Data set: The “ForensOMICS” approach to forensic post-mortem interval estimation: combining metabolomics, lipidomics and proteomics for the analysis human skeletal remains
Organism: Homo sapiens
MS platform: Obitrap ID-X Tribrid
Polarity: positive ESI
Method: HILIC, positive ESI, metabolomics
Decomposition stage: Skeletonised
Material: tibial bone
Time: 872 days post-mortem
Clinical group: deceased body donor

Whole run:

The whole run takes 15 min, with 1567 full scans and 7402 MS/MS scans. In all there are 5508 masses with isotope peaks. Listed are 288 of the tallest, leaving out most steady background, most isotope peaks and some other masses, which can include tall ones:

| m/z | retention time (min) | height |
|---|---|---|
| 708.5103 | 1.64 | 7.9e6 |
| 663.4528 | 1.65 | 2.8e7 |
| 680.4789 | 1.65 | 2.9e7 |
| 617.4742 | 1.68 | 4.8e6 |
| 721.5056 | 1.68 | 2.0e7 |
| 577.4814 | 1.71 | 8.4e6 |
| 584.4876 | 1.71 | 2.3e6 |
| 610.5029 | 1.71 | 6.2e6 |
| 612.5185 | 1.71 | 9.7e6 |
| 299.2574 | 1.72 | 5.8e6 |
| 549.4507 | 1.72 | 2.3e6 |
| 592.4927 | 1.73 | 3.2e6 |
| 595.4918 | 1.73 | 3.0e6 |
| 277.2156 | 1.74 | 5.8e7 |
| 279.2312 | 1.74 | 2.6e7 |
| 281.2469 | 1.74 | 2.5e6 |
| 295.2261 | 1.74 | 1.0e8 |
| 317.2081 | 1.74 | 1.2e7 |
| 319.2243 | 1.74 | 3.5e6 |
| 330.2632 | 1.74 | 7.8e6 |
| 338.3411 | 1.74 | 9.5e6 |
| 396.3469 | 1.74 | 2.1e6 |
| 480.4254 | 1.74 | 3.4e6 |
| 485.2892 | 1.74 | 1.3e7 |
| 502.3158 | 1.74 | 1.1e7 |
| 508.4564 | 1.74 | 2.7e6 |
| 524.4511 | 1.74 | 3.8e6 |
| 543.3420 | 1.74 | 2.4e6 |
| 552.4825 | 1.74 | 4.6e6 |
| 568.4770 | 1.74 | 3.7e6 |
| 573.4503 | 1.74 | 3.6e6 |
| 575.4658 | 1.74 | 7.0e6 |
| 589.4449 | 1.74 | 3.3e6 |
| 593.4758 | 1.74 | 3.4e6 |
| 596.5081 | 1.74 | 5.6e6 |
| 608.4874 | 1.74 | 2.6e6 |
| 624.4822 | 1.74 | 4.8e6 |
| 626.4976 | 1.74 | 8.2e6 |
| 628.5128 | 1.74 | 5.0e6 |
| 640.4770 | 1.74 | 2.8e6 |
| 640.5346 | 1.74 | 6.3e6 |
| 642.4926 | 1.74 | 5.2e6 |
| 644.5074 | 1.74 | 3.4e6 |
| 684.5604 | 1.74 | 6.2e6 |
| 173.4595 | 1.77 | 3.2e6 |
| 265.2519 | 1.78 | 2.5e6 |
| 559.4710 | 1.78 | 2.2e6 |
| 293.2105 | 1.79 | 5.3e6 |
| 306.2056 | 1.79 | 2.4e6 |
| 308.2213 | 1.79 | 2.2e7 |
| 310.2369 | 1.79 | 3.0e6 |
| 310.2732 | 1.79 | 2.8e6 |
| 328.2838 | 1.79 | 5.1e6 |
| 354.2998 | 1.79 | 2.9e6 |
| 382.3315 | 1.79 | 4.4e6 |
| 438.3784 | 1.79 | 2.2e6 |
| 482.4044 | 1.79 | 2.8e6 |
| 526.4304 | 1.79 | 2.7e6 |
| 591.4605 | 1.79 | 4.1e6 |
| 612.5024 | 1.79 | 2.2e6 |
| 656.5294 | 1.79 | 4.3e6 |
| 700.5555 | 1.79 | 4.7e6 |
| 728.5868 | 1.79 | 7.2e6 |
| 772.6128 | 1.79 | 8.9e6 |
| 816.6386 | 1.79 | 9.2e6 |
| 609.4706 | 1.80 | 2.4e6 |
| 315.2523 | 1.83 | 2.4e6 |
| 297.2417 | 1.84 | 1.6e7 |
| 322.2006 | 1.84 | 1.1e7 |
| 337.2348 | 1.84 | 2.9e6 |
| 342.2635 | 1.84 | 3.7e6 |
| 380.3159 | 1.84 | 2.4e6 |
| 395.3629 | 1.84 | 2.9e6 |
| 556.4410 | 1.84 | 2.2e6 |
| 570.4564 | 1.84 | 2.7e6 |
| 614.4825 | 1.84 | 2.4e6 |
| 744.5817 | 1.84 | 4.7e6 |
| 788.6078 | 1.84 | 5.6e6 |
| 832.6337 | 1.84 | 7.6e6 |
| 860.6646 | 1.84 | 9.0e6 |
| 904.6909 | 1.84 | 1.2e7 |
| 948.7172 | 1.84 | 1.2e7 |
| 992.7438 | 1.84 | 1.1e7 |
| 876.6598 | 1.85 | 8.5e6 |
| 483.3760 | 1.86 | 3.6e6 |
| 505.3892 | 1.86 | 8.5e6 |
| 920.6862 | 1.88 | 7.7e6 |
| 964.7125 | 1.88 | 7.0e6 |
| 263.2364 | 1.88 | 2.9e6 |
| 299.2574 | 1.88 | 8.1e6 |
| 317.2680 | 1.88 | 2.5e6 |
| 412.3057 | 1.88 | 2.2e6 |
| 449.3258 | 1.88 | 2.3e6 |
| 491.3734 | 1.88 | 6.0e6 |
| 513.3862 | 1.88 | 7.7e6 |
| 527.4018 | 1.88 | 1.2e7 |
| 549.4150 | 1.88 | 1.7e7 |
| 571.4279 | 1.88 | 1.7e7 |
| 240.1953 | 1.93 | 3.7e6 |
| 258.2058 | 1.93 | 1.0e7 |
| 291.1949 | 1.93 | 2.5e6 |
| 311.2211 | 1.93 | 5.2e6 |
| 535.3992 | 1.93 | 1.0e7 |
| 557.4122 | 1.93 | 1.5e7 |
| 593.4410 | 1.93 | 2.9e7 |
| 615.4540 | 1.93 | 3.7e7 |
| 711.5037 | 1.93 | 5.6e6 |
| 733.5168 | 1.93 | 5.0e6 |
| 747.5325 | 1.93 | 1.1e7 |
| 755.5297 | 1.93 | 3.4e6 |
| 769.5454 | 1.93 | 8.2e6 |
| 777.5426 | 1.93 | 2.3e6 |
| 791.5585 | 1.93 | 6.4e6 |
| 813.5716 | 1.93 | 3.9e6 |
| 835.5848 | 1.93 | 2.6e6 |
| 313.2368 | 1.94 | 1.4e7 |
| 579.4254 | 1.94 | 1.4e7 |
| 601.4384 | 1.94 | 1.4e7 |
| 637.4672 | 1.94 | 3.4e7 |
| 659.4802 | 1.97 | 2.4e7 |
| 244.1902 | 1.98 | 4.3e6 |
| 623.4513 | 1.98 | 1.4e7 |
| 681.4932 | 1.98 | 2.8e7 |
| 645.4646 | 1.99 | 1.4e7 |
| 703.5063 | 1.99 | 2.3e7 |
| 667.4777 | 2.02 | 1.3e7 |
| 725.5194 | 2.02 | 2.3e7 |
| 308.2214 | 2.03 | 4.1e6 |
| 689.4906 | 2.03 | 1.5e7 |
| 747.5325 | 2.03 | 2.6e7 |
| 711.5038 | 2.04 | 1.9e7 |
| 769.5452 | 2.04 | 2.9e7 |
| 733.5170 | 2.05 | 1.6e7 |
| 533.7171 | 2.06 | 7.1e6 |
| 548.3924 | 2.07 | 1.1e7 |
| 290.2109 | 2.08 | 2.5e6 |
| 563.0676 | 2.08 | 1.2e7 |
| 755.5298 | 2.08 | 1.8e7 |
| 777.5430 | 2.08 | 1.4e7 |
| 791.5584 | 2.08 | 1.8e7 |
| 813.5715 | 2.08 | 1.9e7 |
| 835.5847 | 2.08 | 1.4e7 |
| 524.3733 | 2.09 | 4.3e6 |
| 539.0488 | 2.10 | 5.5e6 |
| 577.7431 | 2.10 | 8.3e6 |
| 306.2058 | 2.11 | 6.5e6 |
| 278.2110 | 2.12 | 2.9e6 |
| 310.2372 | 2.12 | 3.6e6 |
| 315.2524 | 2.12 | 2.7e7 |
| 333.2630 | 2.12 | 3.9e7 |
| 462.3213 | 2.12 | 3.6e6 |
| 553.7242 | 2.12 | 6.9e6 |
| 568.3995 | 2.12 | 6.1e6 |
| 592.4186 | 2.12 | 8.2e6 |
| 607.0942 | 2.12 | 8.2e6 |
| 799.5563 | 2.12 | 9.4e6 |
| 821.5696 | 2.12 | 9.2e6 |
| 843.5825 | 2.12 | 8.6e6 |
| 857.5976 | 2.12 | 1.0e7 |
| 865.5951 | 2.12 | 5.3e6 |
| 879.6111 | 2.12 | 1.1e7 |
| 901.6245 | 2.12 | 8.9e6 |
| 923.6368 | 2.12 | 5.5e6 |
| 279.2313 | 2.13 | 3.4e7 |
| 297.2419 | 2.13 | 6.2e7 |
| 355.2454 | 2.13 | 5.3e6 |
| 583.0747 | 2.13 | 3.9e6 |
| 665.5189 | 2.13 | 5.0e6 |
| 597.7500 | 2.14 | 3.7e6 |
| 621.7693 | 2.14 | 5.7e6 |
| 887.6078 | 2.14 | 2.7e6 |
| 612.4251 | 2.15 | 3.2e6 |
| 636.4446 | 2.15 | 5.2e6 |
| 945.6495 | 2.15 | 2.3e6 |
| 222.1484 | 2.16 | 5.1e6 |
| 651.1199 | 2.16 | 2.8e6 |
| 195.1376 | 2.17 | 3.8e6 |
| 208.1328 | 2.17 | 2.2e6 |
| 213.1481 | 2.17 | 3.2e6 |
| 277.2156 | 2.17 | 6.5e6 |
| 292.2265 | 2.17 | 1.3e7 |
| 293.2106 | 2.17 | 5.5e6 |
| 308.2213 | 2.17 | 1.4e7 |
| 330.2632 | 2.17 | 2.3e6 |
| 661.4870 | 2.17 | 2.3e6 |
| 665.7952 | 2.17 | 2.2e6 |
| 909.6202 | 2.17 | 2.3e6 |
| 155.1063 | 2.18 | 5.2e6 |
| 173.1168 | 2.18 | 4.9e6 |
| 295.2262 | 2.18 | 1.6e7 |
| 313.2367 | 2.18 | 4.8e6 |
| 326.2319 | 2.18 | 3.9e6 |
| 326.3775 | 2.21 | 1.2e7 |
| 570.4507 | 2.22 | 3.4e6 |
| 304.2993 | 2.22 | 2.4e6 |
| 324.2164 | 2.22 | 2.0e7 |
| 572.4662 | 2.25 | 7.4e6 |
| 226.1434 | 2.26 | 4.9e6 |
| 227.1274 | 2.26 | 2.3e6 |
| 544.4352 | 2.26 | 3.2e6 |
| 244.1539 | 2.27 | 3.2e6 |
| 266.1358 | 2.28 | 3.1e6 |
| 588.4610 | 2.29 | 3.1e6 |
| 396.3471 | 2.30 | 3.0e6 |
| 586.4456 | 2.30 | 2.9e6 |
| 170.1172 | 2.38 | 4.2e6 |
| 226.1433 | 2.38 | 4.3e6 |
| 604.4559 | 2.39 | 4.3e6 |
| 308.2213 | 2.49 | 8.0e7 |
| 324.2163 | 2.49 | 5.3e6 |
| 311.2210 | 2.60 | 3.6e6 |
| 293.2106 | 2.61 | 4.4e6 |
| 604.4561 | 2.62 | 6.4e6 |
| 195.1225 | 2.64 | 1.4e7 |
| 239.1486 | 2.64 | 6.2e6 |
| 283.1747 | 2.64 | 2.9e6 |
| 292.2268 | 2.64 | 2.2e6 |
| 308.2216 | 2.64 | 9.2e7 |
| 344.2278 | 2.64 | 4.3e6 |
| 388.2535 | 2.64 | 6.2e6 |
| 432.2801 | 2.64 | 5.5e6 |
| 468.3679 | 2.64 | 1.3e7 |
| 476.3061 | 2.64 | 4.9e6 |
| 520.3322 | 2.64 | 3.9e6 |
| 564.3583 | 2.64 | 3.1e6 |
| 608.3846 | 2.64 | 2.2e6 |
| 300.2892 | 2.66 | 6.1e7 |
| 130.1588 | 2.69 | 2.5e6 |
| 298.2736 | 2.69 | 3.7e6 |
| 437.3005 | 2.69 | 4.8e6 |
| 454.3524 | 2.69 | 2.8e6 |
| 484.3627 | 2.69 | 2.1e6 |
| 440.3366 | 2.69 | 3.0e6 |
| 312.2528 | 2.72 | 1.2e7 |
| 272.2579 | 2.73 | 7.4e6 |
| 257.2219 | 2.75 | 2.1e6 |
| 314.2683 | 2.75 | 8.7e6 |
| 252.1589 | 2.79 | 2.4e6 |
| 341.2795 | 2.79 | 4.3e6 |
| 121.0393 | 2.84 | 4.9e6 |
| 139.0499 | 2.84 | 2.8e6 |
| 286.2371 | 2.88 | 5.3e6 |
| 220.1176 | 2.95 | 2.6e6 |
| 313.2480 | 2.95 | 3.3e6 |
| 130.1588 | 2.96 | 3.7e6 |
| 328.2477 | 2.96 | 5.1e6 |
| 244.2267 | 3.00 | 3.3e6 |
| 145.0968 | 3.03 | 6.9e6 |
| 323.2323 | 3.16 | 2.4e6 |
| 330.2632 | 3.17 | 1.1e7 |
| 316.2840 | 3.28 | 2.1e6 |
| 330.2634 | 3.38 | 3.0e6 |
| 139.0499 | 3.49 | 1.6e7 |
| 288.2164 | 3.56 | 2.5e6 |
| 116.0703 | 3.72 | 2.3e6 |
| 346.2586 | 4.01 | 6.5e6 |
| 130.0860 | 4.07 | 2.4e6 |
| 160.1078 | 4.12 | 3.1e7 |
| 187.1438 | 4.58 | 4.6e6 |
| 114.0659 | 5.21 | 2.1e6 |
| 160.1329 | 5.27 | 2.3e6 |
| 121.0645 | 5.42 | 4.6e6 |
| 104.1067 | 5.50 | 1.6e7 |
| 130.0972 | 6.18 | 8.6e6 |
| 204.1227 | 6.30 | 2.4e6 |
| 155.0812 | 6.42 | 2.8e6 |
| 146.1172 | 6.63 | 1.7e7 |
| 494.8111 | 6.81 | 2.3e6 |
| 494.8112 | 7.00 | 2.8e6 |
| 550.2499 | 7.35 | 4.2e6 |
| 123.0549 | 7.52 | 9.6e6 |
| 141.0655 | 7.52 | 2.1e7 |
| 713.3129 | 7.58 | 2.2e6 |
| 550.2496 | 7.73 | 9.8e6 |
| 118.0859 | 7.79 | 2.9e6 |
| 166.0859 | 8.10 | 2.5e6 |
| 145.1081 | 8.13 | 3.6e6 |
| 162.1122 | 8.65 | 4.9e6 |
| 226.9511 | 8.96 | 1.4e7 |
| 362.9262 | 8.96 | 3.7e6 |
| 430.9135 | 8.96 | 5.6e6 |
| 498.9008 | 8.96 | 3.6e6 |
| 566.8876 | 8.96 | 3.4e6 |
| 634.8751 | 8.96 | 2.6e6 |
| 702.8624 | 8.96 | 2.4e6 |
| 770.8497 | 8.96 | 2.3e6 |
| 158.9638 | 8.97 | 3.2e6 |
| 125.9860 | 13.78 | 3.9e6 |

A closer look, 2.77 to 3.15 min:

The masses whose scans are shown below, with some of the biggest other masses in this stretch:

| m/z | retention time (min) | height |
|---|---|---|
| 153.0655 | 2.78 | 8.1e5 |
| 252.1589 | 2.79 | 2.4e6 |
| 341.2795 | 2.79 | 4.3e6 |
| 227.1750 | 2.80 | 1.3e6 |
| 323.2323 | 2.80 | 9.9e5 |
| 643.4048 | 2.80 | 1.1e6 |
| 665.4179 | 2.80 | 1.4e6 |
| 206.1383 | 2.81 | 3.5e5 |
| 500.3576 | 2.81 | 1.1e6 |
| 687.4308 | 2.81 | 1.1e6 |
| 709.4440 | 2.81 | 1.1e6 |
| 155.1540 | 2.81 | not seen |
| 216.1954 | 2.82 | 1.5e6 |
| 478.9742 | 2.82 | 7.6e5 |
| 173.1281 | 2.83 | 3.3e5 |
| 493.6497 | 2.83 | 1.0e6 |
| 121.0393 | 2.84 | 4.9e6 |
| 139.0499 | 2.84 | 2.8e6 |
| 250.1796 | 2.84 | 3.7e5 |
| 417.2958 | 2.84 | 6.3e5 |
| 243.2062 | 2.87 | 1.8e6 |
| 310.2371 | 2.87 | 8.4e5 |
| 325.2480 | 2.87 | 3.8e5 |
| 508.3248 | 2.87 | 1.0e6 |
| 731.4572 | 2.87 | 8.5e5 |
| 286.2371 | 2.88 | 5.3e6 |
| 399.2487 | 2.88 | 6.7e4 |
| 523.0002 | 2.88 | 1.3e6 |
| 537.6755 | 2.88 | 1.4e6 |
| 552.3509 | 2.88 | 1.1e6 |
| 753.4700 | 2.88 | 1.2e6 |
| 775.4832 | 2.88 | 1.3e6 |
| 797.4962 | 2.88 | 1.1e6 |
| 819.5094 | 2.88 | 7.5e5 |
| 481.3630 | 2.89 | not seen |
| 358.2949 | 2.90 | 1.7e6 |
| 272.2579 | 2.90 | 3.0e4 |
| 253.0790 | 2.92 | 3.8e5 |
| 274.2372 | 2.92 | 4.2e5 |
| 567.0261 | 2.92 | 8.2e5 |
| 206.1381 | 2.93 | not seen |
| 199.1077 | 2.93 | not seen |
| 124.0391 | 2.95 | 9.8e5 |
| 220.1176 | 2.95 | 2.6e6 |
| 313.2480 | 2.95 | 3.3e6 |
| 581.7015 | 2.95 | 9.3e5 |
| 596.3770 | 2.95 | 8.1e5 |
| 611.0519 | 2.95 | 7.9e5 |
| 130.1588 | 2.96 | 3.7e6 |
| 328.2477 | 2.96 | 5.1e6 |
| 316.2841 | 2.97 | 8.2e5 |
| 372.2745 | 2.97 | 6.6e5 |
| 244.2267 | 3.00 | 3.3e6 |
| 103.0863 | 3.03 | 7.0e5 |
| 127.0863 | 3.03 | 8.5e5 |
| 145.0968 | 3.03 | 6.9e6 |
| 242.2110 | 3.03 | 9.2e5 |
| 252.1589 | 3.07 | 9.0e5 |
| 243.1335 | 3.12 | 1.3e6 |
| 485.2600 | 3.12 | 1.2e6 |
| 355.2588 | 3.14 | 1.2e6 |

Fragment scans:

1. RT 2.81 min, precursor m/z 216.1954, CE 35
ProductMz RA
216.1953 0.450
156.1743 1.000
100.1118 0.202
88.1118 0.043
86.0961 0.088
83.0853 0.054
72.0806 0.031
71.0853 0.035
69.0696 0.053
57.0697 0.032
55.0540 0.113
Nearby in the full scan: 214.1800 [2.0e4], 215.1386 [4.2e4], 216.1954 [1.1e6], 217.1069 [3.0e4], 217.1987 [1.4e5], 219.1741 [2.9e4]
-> Composition C12H26NO2+; not identified further. (p = 1.00). Likely class: Carboxylic acids and derivatives.
Fragment ions: 55.0540: C4H7+; 69.0696: C5H9+; 83.0853: C6H11+; 86.0961: C5H12N+; 88.1118: C5H14N+; 100.1118: C6H14N+; 156.1743: C10H22N+; 216.1953: precursor

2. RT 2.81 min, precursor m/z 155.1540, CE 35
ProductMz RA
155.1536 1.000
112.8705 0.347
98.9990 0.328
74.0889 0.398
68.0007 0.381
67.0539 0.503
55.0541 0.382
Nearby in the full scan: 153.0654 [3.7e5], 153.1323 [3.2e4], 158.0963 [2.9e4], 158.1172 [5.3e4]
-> C9H19N2+; most likely C9H18N2 as [M+H]+. No structure assigned.

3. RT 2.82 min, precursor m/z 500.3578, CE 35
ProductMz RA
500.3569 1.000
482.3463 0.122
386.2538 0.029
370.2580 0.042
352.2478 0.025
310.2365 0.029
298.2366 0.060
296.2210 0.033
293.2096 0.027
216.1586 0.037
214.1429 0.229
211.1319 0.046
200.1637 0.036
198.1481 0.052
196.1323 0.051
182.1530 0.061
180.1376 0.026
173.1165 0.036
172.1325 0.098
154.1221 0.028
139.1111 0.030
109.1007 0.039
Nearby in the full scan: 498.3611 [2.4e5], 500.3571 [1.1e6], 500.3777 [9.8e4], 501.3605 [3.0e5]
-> Tentative composition C27H50NO7+. (p = 0.74).
Fragment ions: 109.1007: C8H13+; 139.1111: C9H15O+; 154.1221: C9H16NO+; 172.1325: C9H18NO2+; 173.1165: C9H17O3+; 180.1376: C11H18NO+; 182.1530: C11H20NO+; 196.1323: C11H18NO2+; 198.1481: C11H20NO2+; 200.1637: C11H22NO2+; 211.1319: C12H19O3+; 214.1429: C11H20NO3+; 216.1586: C11H22NO3+; 293.2096: C18H29O3+; 296.2210: C17H30NO3+; 298.2366: C17H32NO3+; 310.2365: C18H32NO3+; 352.2478: C20H34NO4+; 370.2580: C20H36NO5+; 482.3463: C27H48NO6+; 500.3569: precursor

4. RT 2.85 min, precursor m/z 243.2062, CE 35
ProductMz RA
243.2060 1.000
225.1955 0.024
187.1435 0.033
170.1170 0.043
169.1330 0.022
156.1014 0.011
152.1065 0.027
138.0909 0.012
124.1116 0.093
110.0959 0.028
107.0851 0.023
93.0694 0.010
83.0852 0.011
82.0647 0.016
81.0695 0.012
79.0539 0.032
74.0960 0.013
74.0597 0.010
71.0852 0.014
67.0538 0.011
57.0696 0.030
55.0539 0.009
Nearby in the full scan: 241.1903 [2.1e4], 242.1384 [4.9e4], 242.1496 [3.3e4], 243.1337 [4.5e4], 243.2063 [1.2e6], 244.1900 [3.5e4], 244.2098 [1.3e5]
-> C13H27N2O2+; most likely C13H26N2O2 as [M+H]+. No structure assigned. (p = 0.84).
Fragment ions: 55.0539: C4H7+; 57.0696: C4H9+; 67.0538: C5H7+; 71.0852: C5H11+; 74.0597: C3H8NO+; 74.0960: C4H12N+; 79.0539: C6H7+; 81.0695: C6H9+; 82.0647: C5H8N+; 83.0852: C6H11+; 93.0694: C7H9+; 107.0851: C8H11+; 110.0959: C7H12N+; 124.1116: C8H14N+; 156.1014: C8H14NO2+; 169.1330: C9H17N2O+; 170.1170: C9H16NO2+; 187.1435: C9H19N2O2+; 225.1955: C13H25N2O+; 243.2060: precursor

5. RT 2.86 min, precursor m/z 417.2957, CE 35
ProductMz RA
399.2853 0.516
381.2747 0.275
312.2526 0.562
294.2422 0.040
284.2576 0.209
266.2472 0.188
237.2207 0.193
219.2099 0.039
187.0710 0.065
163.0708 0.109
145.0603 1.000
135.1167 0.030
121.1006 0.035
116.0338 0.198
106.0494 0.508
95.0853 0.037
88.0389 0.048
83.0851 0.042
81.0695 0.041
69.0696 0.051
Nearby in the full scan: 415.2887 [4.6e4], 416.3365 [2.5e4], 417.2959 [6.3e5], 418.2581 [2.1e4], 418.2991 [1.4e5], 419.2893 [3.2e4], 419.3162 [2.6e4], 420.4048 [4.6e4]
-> C21H41N2O6+; most likely C21H40N2O6 as [M+H]+. No structure assigned. (p = 0.98).
Ranked candidates for C21H40N2O6 [M+H]+: CCCCCCCCCCCCCC(O)CC(=O)NCC(=O)NC(CO)C(=O)O (in silico) 15%; CC(C)CCCCCCCCCCC(O)CC(=O)NCC(=O)NC(CO)C(=O)O (in silico) 6%; something else 79%
Fragment ions: 69.0696: C5H9+; 81.0695: C6H9+; 83.0851: C6H11+; 88.0389: C3H6NO2+; 106.0494: C3H8NO3+; 116.0338: C4H6NO3+; 145.0603: C5H9N2O3+; 163.0708: C5H11N2O4+; 187.0710: C7H11N2O4+; 237.2207: C16H29O+; 266.2472: C17H32NO+; 284.2576: C17H34NO2+; 294.2422: C18H32NO2+; 312.2526: C18H34NO3+

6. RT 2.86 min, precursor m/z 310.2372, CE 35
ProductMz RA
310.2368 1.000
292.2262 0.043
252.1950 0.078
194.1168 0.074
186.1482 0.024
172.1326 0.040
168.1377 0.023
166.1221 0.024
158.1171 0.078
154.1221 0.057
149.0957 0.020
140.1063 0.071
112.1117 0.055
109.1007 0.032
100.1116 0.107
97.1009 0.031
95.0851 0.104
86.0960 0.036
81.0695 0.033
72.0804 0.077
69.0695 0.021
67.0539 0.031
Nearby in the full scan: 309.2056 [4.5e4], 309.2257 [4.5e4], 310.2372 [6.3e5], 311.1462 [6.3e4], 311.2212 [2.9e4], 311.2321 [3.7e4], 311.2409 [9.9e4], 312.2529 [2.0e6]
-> Tentative composition C18H32NO3+. (p = 0.81).
Fragment ions: 67.0539: C5H7+; 69.0695: C5H9+; 72.0804: C4H10N+; 81.0695: C6H9+; 86.0960: C5H12N+; 95.0851: C7H11+; 97.1009: C7H13+; 100.1116: C6H14N+; 109.1007: C8H13+; 112.1117: C7H14N+; 140.1063: C8H14NO+; 149.0957: C10H13O+; 154.1221: C9H16NO+; 158.1171: C8H16NO2+; 166.1221: C10H16NO+; 168.1377: C10H18NO+; 172.1326: C9H18NO2+; 186.1482: C10H20NO2+; 194.1168: C11H16NO2+; 252.1950: C15H26NO2+; 292.2262: C18H30NO2+; 310.2368: precursor

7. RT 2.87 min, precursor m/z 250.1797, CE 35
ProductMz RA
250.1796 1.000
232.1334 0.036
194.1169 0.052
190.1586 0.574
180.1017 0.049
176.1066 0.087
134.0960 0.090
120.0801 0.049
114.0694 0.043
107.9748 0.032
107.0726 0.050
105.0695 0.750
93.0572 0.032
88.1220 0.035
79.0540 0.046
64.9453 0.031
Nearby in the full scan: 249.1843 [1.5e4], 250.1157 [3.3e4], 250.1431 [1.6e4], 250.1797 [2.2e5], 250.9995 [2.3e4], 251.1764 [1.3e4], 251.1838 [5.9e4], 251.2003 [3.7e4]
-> C15H24NO2+; most likely C15H23NO2 as [M+H]+. No structure assigned. (p = 0.98).
Ranked candidates for C15H23NO2 [M+H]+: methyl 4-methyl-2-(2-phenylethylamino)pentanoate, COC(=O)C(CC(C)C)NCCc1ccccc1 18%; something else 82%
Fragment ions: 79.0540: C6H7+; 105.0695: C8H9+; 120.0801: C8H10N+; 134.0960: C9H12N+; 176.1066: C11H14NO+; 180.1017: C10H14NO2+; 190.1586: C13H20N+; 194.1169: C11H16NO2+; 250.1796: precursor

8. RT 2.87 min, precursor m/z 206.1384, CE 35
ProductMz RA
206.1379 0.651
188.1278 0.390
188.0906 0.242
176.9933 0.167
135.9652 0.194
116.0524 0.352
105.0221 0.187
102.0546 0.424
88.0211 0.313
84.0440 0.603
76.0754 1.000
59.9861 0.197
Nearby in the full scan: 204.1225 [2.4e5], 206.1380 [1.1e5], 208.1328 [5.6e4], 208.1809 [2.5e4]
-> [M+H]+ of C9H19NO4; best candidate, uncertain: Dexpanthenol, CC(C)(CO)C(O)C(=O)NCCCO. (p = 0.66).
Ranked candidates for C9H19NO4 [M+H]+: Dexpanthenol, CC(C)(CO)C(O)C(=O)NCCCO 66%; something else 34%
Fragment ions: 76.0754: C3H10NO+; 84.0440: C4H6NO+; 102.0546: C4H8NO2+; 188.1278: C9H18NO3+; 206.1379: precursor

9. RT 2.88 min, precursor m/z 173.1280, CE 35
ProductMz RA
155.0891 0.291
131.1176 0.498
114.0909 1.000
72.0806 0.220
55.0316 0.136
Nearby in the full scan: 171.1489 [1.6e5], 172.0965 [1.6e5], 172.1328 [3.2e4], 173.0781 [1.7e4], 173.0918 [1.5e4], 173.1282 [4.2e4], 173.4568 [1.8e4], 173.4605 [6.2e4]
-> C8H17N2O2+; most likely C8H16N2O2 as [M+H]+. No structure assigned. (p = 0.89) Likely class: Carboxylic acids and derivatives. The spectrum may be mixed.
Fragment ions: 72.0806: C4H10N+; 114.0909: C6H12NO+; 131.1176: C6H15N2O+

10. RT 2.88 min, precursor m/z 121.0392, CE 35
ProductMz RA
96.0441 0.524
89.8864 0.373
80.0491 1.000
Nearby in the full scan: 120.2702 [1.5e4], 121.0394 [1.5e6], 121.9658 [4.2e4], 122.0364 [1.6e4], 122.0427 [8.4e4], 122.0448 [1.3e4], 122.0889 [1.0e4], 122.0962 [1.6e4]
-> Composition C6H5N2O+; not identified further. A better scan would help confirm this. Some main peaks are unassigned, so the spectrum may be mixed.

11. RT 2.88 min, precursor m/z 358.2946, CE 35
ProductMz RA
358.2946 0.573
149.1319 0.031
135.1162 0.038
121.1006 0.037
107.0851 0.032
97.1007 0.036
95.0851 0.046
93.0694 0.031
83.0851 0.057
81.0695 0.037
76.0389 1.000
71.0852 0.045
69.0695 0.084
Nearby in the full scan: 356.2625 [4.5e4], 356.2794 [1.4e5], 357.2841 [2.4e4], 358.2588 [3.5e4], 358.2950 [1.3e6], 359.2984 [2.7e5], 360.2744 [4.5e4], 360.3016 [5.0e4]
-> Composition C20H40NO4+; not identified further. (p = 1.00). Likely class: Carboxylic acids and derivatives.
Fragment ions: 69.0695: C5H9+; 71.0852: C5H11+; 76.0389: C2H6NO2+; 83.0851: C6H11+; 95.0851: C7H11+; 358.2946: precursor

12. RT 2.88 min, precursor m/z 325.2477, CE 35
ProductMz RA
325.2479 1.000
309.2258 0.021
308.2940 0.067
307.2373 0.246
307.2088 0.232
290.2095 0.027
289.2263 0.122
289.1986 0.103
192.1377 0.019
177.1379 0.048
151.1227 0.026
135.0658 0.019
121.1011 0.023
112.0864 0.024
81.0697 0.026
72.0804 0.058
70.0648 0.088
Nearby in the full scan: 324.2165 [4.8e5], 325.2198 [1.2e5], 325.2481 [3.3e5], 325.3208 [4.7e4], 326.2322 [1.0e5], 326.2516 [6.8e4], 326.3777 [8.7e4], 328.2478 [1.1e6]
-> Composition C18H33N2O3+; not identified further. (p = 0.99).
Fragment ions: 70.0648: C4H8N+; 72.0804: C4H10N+; 81.0697: C6H9+; 121.1011: C9H13+; 151.1227: C9H15N2+; 177.1379: C11H17N2+; 192.1377: C12H18NO+; 289.2263: C18H29N2O+; 290.2095: C18H28NO2+; 307.2373: C18H31N2O2+; 325.2479: precursor

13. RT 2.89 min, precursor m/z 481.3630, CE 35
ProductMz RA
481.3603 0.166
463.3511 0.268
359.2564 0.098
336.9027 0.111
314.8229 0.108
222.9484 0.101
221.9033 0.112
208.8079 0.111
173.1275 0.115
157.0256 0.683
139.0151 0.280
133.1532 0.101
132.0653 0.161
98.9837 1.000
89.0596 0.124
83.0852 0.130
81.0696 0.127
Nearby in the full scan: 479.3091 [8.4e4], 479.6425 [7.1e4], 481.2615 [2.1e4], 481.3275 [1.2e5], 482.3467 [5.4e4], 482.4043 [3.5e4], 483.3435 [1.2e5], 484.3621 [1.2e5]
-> Precursor loses H2O to 463.3511. No confident formula. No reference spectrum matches.

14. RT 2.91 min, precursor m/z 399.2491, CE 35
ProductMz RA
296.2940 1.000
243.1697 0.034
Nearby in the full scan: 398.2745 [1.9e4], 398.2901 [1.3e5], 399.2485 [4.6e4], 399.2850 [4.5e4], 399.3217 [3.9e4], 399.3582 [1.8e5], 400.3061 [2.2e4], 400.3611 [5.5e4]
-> Tentative formulas, best first: C21H39N2OS2+ 0.12. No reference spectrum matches. The spectrum may be mixed.

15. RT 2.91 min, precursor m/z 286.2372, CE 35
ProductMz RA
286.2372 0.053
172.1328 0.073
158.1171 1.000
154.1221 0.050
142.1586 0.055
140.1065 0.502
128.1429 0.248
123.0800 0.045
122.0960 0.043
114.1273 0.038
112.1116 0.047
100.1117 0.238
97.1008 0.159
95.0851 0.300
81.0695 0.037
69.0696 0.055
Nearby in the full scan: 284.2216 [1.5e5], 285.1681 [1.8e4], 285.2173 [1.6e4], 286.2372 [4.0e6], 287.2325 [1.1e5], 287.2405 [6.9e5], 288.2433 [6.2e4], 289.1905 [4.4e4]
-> C16H32NO3+; most likely C16H31NO3 as [M+H]+. No structure assigned. (p = 0.74).
Fragment ions: 69.0696: C5H9+; 95.0851: C7H11+; 97.1008: C7H13+; 100.1117: C6H14N+; 112.1116: C7H14N+; 122.0960: C8H12N+; 123.0800: C8H11O+; 128.1429: C8H18N+; 140.1065: C8H14NO+; 142.1586: C9H20N+; 154.1221: C9H16NO+; 158.1171: C8H16NO2+; 172.1328: C9H18NO2+; 286.2372: precursor

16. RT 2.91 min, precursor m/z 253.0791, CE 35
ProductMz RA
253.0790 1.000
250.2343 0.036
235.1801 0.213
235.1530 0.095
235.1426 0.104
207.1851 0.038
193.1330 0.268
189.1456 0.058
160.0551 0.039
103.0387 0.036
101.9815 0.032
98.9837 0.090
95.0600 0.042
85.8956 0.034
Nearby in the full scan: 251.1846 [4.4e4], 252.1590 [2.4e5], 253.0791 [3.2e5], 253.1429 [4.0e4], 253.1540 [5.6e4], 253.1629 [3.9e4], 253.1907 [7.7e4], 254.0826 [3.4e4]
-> Composition C9H14N2NaO5+; not identified further. Another ion of the same compound would help confirm this.

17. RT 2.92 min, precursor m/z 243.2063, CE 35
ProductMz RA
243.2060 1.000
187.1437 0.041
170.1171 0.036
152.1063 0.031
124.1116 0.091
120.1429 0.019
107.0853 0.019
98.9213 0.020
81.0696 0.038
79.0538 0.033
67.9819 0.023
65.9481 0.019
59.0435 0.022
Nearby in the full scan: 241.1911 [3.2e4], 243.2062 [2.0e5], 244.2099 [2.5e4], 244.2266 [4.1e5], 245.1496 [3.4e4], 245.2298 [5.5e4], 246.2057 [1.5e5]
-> Tentative composition C13H27N2O2+. (p = 0.83).
Ranked candidates for C13H26N2O2 [M+H]+: tert-butyl 1,5-diaminocyclooctane-1-carboxylate, CC(C)(C)OC(=O)C1(N)CCCC(N)CCC1 16%; tert-butyl 2-amino-2-[3-(aminomethyl)cyclohexyl]acetate, CC(C)(C)OC(=O)C(N)C1CCCC(CN)C1 8%; something else 76%
Fragment ions: 79.0538: C6H7+; 81.0696: C6H9+; 107.0853: C8H11+; 124.1116: C8H14N+; 170.1171: C9H16NO2+; 187.1437: C9H19N2O2+; 243.2060: precursor

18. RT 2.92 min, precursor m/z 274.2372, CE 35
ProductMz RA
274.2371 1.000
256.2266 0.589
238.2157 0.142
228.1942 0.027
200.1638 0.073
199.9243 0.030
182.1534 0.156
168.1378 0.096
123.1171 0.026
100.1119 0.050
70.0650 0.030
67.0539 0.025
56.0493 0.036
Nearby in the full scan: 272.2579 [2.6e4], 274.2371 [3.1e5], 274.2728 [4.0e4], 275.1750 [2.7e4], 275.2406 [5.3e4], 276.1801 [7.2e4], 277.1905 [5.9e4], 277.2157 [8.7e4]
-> C15H32NO3+; most likely C15H31NO3 as [M+H]+. No structure assigned. (p = 0.90).
Fragment ions: 56.0493: C3H6N+; 67.0539: C5H7+; 70.0650: C4H8N+; 100.1119: C6H14N+; 123.1171: C9H15+; 200.1638: C11H22NO2+; 228.1942: C13H26NO2+; 238.2157: C15H28NO+; 256.2266: C15H30NO2+; 274.2371: precursor

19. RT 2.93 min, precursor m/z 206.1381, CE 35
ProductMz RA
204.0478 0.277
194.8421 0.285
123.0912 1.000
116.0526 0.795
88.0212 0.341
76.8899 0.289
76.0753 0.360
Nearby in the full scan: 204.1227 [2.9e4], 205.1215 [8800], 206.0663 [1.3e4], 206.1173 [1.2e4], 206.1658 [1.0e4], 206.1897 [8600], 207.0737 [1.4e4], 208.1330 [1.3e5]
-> Composition C9H20NO4+; not identified further. A better scan would help confirm this. Some main peaks are unassigned, so the spectrum may be mixed.

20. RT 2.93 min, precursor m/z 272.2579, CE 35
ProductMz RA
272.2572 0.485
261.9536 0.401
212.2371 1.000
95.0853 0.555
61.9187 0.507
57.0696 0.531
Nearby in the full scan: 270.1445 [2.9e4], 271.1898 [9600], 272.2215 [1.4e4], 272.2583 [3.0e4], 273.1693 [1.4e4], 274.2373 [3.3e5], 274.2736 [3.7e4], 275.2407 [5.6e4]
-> C16H34NO2+; most likely C16H33NO2 as [M+H]+. No structure assigned. (p = 0.71).
Fragment ions: 57.0696: C4H9+; 95.0853: C7H11+; 212.2371: C14H30N+; 272.2572: precursor

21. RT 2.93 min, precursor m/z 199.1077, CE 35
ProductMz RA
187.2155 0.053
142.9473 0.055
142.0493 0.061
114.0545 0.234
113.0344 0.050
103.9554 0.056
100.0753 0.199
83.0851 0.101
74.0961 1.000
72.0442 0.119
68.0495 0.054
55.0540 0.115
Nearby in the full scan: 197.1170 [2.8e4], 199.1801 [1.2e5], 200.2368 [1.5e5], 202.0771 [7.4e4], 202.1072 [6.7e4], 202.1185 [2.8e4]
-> C9H15N2O3+; most likely C9H14N2O3 as [M+H]+. No structure assigned. (p = 0.74).
Fragment ions: 55.0540: C4H7+; 68.0495: C4H6N+; 72.0442: C3H6NO+; 74.0961: C4H12N+; 83.0851: C6H11+; 100.0753: C5H10NO+; 113.0344: C4H5N2O2+; 114.0545: C5H8NO2+; 142.0493: C6H8NO3+

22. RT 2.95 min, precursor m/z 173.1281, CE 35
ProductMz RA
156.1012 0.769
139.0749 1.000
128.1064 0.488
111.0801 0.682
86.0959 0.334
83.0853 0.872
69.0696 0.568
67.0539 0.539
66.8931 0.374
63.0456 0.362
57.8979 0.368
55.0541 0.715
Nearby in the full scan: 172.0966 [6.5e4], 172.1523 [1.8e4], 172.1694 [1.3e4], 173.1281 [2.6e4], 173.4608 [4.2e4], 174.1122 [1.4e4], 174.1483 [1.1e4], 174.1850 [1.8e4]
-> Composition C8H17N2O2+; not identified further. (p = 0.94) The spectrum may be mixed.
Fragment ions: 55.0541: C4H7+; 67.0539: C5H7+; 69.0696: C5H9+; 83.0853: C6H11+; 86.0959: C5H12N+; 111.0801: C7H11O+; 128.1064: C7H14NO+; 156.1012: C8H14NO2+

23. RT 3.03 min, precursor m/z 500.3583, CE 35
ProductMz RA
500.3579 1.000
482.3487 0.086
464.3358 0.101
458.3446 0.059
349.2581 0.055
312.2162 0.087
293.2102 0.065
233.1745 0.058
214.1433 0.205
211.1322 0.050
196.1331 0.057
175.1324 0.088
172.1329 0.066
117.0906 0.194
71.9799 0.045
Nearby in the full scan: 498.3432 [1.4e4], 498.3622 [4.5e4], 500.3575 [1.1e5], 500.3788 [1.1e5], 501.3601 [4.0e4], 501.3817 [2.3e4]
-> Tentative composition C27H50NO7+. A better scan would help confirm this. (p = 0.84).
Fragment ions: 117.0906: C6H13O2+; 172.1329: C9H18NO2+; 175.1324: C9H19O3+; 196.1331: C11H18NO2+; 211.1322: C12H19O3+; 214.1433: C11H20NO3+; 233.1745: C12H25O4+; 293.2102: C18H29O3+; 312.2162: C17H30NO4+; 349.2581: C18H37O6+; 458.3446: C25H48NO6+; 464.3358: C27H46NO5+; 500.3579: precursor

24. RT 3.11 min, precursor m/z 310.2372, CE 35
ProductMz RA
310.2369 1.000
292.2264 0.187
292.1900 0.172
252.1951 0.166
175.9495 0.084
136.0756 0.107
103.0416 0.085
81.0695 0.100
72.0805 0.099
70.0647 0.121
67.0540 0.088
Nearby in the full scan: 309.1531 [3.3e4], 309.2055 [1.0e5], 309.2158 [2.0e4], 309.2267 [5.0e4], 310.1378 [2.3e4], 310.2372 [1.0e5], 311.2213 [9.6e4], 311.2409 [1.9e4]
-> Composition C18H32NO3+; not identified further. (p = 0.90).
Ranked candidates for C18H31NO3 [M+H]+: CCN(C)CC1C(=O)OC2CC(C)C3CCC(O)C3(C)CC21 17%; CC1(O)CCCCC1C1CCCN1C(=O)C1CCC(O)CC1 4%; CCCCCC1OC(C)(C)OC1C=CC(=O)N1CCCCC1 4%; something else 75%
Fragment ions: 67.0540: C5H7+; 70.0647: C4H8N+; 72.0805: C4H10N+; 81.0695: C6H9+; 103.0416: C7H5N+•; 136.0756: C8H10NO+; 252.1951: C15H26NO2+; 292.2264: C18H30NO2+; 310.2369: precursor

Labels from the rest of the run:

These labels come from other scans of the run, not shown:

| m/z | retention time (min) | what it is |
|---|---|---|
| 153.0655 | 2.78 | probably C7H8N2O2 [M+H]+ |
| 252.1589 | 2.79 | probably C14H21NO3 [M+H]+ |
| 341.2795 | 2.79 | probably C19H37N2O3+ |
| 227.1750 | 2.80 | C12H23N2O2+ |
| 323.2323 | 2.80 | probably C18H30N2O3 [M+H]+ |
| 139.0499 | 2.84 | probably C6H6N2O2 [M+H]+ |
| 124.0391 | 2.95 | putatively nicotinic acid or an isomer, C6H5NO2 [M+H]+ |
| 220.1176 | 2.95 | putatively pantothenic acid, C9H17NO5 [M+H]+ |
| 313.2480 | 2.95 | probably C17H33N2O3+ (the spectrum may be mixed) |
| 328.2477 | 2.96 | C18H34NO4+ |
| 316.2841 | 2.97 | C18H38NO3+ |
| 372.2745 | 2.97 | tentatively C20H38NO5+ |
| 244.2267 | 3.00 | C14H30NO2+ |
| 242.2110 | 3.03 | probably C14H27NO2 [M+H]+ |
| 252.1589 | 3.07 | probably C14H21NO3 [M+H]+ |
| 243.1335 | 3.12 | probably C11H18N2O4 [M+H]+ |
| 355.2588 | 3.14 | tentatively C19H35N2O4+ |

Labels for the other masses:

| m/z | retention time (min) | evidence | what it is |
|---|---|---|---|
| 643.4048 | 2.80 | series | likely an ethoxylated polymer, in a series 44.026 Da apart in neutral mass |
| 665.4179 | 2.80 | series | likely an ethoxylated polymer, in a series 44.026 Da apart in neutral mass |
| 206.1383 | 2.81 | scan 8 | tentatively Dexpanthenol, C9H19NO4 [M+H]+ |
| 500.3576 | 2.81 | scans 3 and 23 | tentatively C27H50NO7+ |
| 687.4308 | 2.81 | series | likely an ethoxylated polymer, in a series 44.026 Da apart in neutral mass |
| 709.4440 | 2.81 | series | likely an ethoxylated polymer, in a series 44.026 Da apart in neutral mass |
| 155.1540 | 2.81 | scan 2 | probably C9H18N2 [M+H]+ (not in the survey scan, so doubtful) |
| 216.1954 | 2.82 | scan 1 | C12H26NO2+ |
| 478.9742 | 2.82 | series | likely an ethoxylated polymer, in a series 44.026 Da apart in neutral mass |
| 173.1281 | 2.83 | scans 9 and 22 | probably C8H16N2O2 [M+H]+ (the spectrum may be mixed) |
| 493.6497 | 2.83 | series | likely an ethoxylated polymer, in a series 44.026 Da apart in neutral mass |
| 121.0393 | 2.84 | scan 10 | probably C6H5N2O+ (the spectrum may be mixed) |
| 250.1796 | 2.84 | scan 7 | probably C15H23NO2 [M+H]+ |
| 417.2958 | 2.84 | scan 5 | probably C21H40N2O6 [M+H]+ |
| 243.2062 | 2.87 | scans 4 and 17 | probably C13H26N2O2 [M+H]+ |
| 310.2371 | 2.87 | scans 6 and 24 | tentatively C18H32NO3+ |
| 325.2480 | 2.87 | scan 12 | C18H33N2O3+ |
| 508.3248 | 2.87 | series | likely an ethoxylated polymer, in a series 44.026 Da apart in neutral mass |
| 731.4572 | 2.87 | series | likely an ethoxylated polymer, in a series 44.026 Da apart in neutral mass |
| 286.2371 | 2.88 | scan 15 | probably C16H31NO3 [M+H]+ |
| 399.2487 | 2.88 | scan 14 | no label |
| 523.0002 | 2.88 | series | likely an ethoxylated polymer, in a series 44.026 Da apart in neutral mass |
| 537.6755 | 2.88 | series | likely an ethoxylated polymer, in a series 44.026 Da apart in neutral mass |
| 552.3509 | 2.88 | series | likely an ethoxylated polymer, in a series 44.026 Da apart in neutral mass |
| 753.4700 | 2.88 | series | likely an ethoxylated polymer, in a series 44.026 Da apart in neutral mass |
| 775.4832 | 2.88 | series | likely an ethoxylated polymer, in a series 44.026 Da apart in neutral mass |
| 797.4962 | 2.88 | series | likely an ethoxylated polymer, in a series 44.026 Da apart in neutral mass |
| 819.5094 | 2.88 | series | likely an ethoxylated polymer, in a series 44.026 Da apart in neutral mass |
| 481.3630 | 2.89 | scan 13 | no label |
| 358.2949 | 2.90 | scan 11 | C20H40NO4+ |
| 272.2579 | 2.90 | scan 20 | probably C16H33NO2 [M+H]+ |
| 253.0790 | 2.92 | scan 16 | probably C9H14N2NaO5+ |
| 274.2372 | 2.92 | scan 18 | probably C15H31NO3 [M+H]+ |
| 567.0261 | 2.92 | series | likely an ethoxylated polymer, in a series 44.026 Da apart in neutral mass |
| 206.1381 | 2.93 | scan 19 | probably C9H20NO4+ (the spectrum may be mixed) (not in the survey scan, so doubtful) |
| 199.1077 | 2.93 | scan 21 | probably C9H14N2O3 [M+H]+ (not in the survey scan, so doubtful) |
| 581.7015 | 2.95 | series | likely an ethoxylated polymer, in a series 44.026 Da apart in neutral mass |
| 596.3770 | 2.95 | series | likely an ethoxylated polymer, in a series 44.026 Da apart in neutral mass |
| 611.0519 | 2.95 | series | likely an ethoxylated polymer, in a series 44.026 Da apart in neutral mass |
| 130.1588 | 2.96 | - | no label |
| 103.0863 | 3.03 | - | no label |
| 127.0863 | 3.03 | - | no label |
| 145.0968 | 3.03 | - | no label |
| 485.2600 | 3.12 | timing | probably [2M+H]+ of the molecule that gives 243.1335 (C11H18N2O4) |

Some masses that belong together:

- At 3.12 min, 2 masses probably come from one molecule, C11H18N2O4: 243.1335 [M+H]+ and 485.2600 [2M+H]+.